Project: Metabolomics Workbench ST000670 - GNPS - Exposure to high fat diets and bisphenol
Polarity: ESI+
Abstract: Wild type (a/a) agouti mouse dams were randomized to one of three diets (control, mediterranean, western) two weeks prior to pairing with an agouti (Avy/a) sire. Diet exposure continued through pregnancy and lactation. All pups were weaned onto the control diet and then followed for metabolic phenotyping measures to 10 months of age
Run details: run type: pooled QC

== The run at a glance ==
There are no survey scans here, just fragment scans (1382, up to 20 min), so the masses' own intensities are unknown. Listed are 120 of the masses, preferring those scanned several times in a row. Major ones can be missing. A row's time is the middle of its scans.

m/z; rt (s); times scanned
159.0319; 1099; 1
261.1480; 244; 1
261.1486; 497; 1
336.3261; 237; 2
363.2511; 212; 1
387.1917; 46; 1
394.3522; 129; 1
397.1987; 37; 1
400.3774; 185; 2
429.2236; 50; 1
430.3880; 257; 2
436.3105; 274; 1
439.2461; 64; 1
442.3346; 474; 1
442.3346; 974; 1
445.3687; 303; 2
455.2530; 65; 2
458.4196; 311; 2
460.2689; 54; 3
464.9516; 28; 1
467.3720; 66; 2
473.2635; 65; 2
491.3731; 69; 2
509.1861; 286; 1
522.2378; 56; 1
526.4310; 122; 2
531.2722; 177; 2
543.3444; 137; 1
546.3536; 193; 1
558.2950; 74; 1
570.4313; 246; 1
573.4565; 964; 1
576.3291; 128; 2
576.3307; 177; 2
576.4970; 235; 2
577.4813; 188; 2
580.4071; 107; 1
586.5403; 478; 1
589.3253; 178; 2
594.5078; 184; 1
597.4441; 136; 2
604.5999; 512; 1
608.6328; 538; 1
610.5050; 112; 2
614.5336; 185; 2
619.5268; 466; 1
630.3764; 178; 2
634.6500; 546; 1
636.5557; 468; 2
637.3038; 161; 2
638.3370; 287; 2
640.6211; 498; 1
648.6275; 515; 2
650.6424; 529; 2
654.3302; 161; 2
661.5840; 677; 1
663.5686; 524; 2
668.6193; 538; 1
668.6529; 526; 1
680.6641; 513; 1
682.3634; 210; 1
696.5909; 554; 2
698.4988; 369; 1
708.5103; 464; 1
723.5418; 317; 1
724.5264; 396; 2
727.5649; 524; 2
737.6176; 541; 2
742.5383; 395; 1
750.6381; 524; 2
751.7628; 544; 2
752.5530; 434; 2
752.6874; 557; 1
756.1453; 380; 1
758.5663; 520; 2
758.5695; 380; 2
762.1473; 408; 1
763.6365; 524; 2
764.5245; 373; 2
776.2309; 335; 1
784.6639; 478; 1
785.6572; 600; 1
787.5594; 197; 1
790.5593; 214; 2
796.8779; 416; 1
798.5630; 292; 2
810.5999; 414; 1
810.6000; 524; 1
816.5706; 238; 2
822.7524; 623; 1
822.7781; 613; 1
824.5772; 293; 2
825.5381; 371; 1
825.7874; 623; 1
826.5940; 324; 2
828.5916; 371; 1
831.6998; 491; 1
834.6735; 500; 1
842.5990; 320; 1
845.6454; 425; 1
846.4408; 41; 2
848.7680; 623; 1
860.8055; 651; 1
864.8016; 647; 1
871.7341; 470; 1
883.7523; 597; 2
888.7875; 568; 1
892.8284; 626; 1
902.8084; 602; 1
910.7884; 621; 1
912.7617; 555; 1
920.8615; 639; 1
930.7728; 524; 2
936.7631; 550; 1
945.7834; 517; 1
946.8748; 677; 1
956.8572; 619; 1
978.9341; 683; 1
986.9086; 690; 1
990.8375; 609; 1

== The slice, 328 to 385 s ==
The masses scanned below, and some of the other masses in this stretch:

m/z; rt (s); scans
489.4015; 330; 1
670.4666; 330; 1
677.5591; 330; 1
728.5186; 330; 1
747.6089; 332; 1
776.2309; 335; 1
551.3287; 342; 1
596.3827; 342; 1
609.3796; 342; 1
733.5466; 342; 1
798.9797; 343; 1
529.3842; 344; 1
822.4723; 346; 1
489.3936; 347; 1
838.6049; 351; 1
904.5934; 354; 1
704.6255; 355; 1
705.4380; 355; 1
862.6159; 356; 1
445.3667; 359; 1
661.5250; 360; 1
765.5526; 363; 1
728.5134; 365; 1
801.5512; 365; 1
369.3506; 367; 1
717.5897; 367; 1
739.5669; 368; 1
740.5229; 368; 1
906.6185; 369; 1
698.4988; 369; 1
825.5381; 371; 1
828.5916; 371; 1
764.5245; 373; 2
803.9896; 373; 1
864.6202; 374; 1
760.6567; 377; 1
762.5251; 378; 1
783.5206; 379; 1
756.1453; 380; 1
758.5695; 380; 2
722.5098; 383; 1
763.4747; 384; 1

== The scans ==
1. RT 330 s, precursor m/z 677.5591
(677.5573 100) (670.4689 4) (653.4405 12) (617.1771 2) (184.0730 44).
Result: Level 3: SM 32:0;O2 | C37H77N2O6P | [M+H]+.
Peaks:
m/z 184.0730 C5H15NO4P+
m/z 677.5573 C37H78N2O6P+ precursor

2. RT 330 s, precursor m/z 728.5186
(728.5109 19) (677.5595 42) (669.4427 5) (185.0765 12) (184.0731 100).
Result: [M+H]+ of PC 32:3, C40H74NO8P (rule-based lipid annotation). Sum composition; the individual chains are not resolved.
Peaks:
m/z 184.0731 C5H15NO4P+

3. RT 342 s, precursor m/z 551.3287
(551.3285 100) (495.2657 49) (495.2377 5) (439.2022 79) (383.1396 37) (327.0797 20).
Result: [M+H]+ of C34H47O4P; best candidate, uncertain: bis(2,4-ditert-butylphenyl) phenyl phosphate, CC(C)(C)c1ccc(OP(=O)(Oc2ccccc2)Oc2ccc(C(C)(C)C)cc2C(C)(C)C)c(C(C)(C)C)c1. Class: Organic phosphoric acids and derivatives.
Peaks:
m/z 327.0797 C18H16O4P+
m/z 383.1396 C22H24O4P+ loss of C12H24
m/z 439.2022 C26H32O4P+ loss of C8H16
m/z 495.2657 C30H40O4P+ loss of C4H8
m/z 551.3285 C34H48O4P+ precursor
Chance of each structure for C34H47O4P [M+H]+:
bis(2,4-ditert-butylphenyl) phenyl phosphate, CC(C)(C)c1ccc(OP(=O)(Oc2ccccc2)Oc2ccc(C(C)(C)C)cc2C(C)(C)C)c(C(C)(C)C)c1 (0.55)
none of these (0.45)

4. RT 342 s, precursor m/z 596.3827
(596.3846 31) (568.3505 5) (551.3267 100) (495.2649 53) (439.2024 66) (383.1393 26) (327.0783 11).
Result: Ranked ion formulas (unconfirmed): C29H60NO7P2+, score 0.44. Precursor loses C2H7N to 551.3267.

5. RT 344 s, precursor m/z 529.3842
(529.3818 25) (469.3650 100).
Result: Ranked ion formulas (unconfirmed): C28H53N2O7+, score 0.16. Precursor loses C2H4O2 to 469.3650.

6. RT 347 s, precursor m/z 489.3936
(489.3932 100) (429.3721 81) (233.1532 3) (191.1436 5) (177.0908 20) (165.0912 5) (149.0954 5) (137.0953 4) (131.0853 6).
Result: Ion formula C31H53O4+; adduct and structure open.
Peaks:
m/z 131.0853 C10H11+
m/z 137.0953 C9H13O+
m/z 149.0954 C10H13O+
m/z 165.0912 C10H13O2+
m/z 177.0908 C11H13O2+
m/z 191.1436 C13H19O+
m/z 233.1532 C15H21O2+
m/z 429.3721 C29H49O2+ loss of C2H4O2
m/z 489.3932 C31H53O4+ precursor

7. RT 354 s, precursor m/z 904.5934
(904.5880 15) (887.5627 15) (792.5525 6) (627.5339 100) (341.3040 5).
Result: C47H87NO13P+; most likely C47H83O13P as [M+NH4]+. No structure assigned.
Peaks:
m/z 341.3040 C21H41O3+
m/z 627.5339 C41H71O4+
m/z 792.5525 C45H79NO8P+
m/z 887.5627 C47H84O13P+ loss of NH3
m/z 904.5880 C47H87NO13P+ precursor

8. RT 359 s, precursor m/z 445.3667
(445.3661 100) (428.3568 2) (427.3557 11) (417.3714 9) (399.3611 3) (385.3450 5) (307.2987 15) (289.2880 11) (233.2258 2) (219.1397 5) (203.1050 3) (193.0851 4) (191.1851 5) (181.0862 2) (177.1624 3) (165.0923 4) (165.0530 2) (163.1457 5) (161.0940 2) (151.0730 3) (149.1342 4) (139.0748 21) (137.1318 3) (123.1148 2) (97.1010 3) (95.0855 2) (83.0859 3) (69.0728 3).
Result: Ion formula C29H49O3+; adduct and structure open.
Peaks:
m/z 83.0859 C6H11+
m/z 95.0855 C7H11+
m/z 97.1010 C7H13+
m/z 137.1318 C10H17+
m/z 139.0748 C8H11O2+
m/z 181.0862 C10H13O3+
m/z 193.0851 C11H13O3+
m/z 233.2258 C17H29+
m/z 289.2880 C21H37+ loss of C8H12O3
m/z 307.2987 C21H39O+ loss of C8H10O2
m/z 385.3450 C27H45O+ loss of C2H4O2
m/z 399.3611 C28H47O+ loss of CH2O2
m/z 417.3714 C28H49O2+ loss of CO
m/z 427.3557 C29H47O2+ loss of H2O
m/z 445.3661 C29H49O3+ precursor

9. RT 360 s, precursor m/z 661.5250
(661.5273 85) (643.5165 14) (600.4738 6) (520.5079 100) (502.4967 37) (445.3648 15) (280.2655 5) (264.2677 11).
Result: Probably PE-Cer 34:1;O2, C36H73N2O6P, as [M+H]+.
Peaks:
m/z 264.2677 C18H34N+
m/z 502.4967 C34H64NO+
m/z 520.5079 C34H66NO2+ loss of C2H8NO4P
m/z 600.4738 C34H67NO5P+ loss of C2H7NO
m/z 643.5165 C36H72N2O5P+ loss of H2O
m/z 661.5273 C36H74N2O6P+ precursor

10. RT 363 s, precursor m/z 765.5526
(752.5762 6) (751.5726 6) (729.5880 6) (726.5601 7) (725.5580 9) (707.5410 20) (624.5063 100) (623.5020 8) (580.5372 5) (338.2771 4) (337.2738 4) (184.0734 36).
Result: Tentative composition C43H78N2O7P+.

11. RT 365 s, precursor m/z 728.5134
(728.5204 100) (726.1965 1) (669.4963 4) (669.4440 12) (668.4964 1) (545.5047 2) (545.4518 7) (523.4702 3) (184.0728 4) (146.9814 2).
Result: Tentative composition C38H76NNaO8P+. Another ion of the same compound would help confirm this.
Peaks:
m/z 146.9814 C2H5NaO4P+
m/z 545.4518 C33H62NaO4+ loss of C5H14NO4P
m/z 545.5047 C33H70O3P+ loss of C5H6NNaO5
m/z 668.4964 C36H72NNaO6P+ loss of C2H4O2
m/z 669.4440 C35H67NaO8P+ loss of C3H9N
m/z 728.5204 C38H76NNaO8P+ precursor

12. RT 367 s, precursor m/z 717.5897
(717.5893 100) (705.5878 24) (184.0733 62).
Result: [M+H]+ of SM 35:1;O2, C40H81N2O6P.
Peaks:
m/z 184.0733 C5H15NO4P+
m/z 717.5893 C40H82N2O6P+ precursor

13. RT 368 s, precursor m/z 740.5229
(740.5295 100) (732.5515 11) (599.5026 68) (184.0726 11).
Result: Level 4: C41H75NO8P+.
Peaks:
m/z 184.0726 C5H15NO4P+
m/z 599.5026 C39H67O4+ loss of C2H8NO4P
m/z 740.5295 C41H75NO8P+ precursor

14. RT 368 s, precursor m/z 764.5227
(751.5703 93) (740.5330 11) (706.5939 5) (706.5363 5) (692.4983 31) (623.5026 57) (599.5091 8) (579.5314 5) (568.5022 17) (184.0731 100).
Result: Ion formula C43H75NO8P+; adduct and structure open.
Peaks:
m/z 184.0731 C5H15NO4P+
m/z 579.5314 C37H71O4+ loss of C6H4NO4P
m/z 623.5026 C41H67O4+ loss of C2H8NO4P
m/z 692.4983 C40H71NO6P+ loss of C3H4O2

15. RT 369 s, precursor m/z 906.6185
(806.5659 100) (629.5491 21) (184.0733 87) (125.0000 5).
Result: Tentative composition C51H89NO10P+.
Peaks:
m/z 125.0000 C2H6O4P+
m/z 184.0733 C5H15NO4P+
m/z 629.5491 C41H73O4+
m/z 806.5659 C46H81NO8P+ loss of C5H8O2

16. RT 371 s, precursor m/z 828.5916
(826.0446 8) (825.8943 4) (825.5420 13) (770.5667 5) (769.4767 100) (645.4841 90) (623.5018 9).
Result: Tentative composition C47H84NNaO7P+. Another ion of the same compound would help confirm this.

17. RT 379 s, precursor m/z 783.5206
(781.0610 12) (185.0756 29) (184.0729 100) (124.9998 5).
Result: Probably PC 34:6;O, C42H72NO9P, as [M+NH4]+.
Peaks:
m/z 124.9998 C2H6O4P+
m/z 184.0729 C5H15NO4P+

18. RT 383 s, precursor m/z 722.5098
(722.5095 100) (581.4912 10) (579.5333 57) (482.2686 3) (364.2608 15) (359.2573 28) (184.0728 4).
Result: Ion formula C41H73NO7P+; adduct and structure open.
Peaks:
m/z 184.0728 C5H15NO4P+
m/z 359.2573 C23H35O3+
m/z 364.2608 C18H39NO4P+
m/z 482.2686 C25H41NO6P+
m/z 579.5333 C37H71O4+ loss of C4H2NO3P
m/z 722.5095 C41H73NO7P+ precursor

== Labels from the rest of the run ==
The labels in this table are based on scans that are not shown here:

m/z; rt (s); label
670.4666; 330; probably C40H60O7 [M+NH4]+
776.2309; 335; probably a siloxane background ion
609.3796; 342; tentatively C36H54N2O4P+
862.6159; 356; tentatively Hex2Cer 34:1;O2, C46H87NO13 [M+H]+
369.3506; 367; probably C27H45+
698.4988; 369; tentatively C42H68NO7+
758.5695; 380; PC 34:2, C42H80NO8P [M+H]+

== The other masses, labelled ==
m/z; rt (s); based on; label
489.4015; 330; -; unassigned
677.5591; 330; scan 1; SM 32:0;O2, C37H77N2O6P [M+H]+
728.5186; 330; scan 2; PC 32:3, C40H74NO8P [M+H]+
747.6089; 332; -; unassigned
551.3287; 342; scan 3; tentatively bis(2,4-ditert-butylphenyl) phenyl phosphate, C34H47O4P [M+H]+, usually a lab contaminant
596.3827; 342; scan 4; unassigned
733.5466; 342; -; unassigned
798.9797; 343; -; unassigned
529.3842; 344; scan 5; unassigned
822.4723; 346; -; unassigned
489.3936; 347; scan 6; C31H53O4+
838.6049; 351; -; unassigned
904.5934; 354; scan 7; probably C47H83O13P [M+NH4]+
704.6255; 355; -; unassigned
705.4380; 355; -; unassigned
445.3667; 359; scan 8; C29H49O3+
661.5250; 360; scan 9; likely PE-Cer 34:1;O2, C36H73N2O6P [M+H]+
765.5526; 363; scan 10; tentatively C43H78N2O7P+
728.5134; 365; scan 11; tentatively C38H76NNaO8P+
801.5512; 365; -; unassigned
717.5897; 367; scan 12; SM 35:1;O2, C40H81N2O6P [M+H]+
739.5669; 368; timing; probably [M+Na]+ of the molecule that gives 717.5897 (SM 35:1;O2)
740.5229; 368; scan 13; C41H75NO8P+
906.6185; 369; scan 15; tentatively C51H89NO10P+
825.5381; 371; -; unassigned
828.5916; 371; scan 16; tentatively C47H84NNaO7P+
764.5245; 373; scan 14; C43H75NO8P+
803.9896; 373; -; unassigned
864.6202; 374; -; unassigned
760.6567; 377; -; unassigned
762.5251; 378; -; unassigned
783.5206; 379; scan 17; likely PC 34:6;O, C42H72NO9P [M+NH4]+
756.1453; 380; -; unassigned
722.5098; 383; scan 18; C41H73NO7P+
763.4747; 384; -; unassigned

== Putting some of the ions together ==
- At 367 s, 2 masses probably come from one molecule, SM 35:1;O2 (C40H81N2O6P): 717.5897 [M+H]+ and 739.5669 [M+Na]+.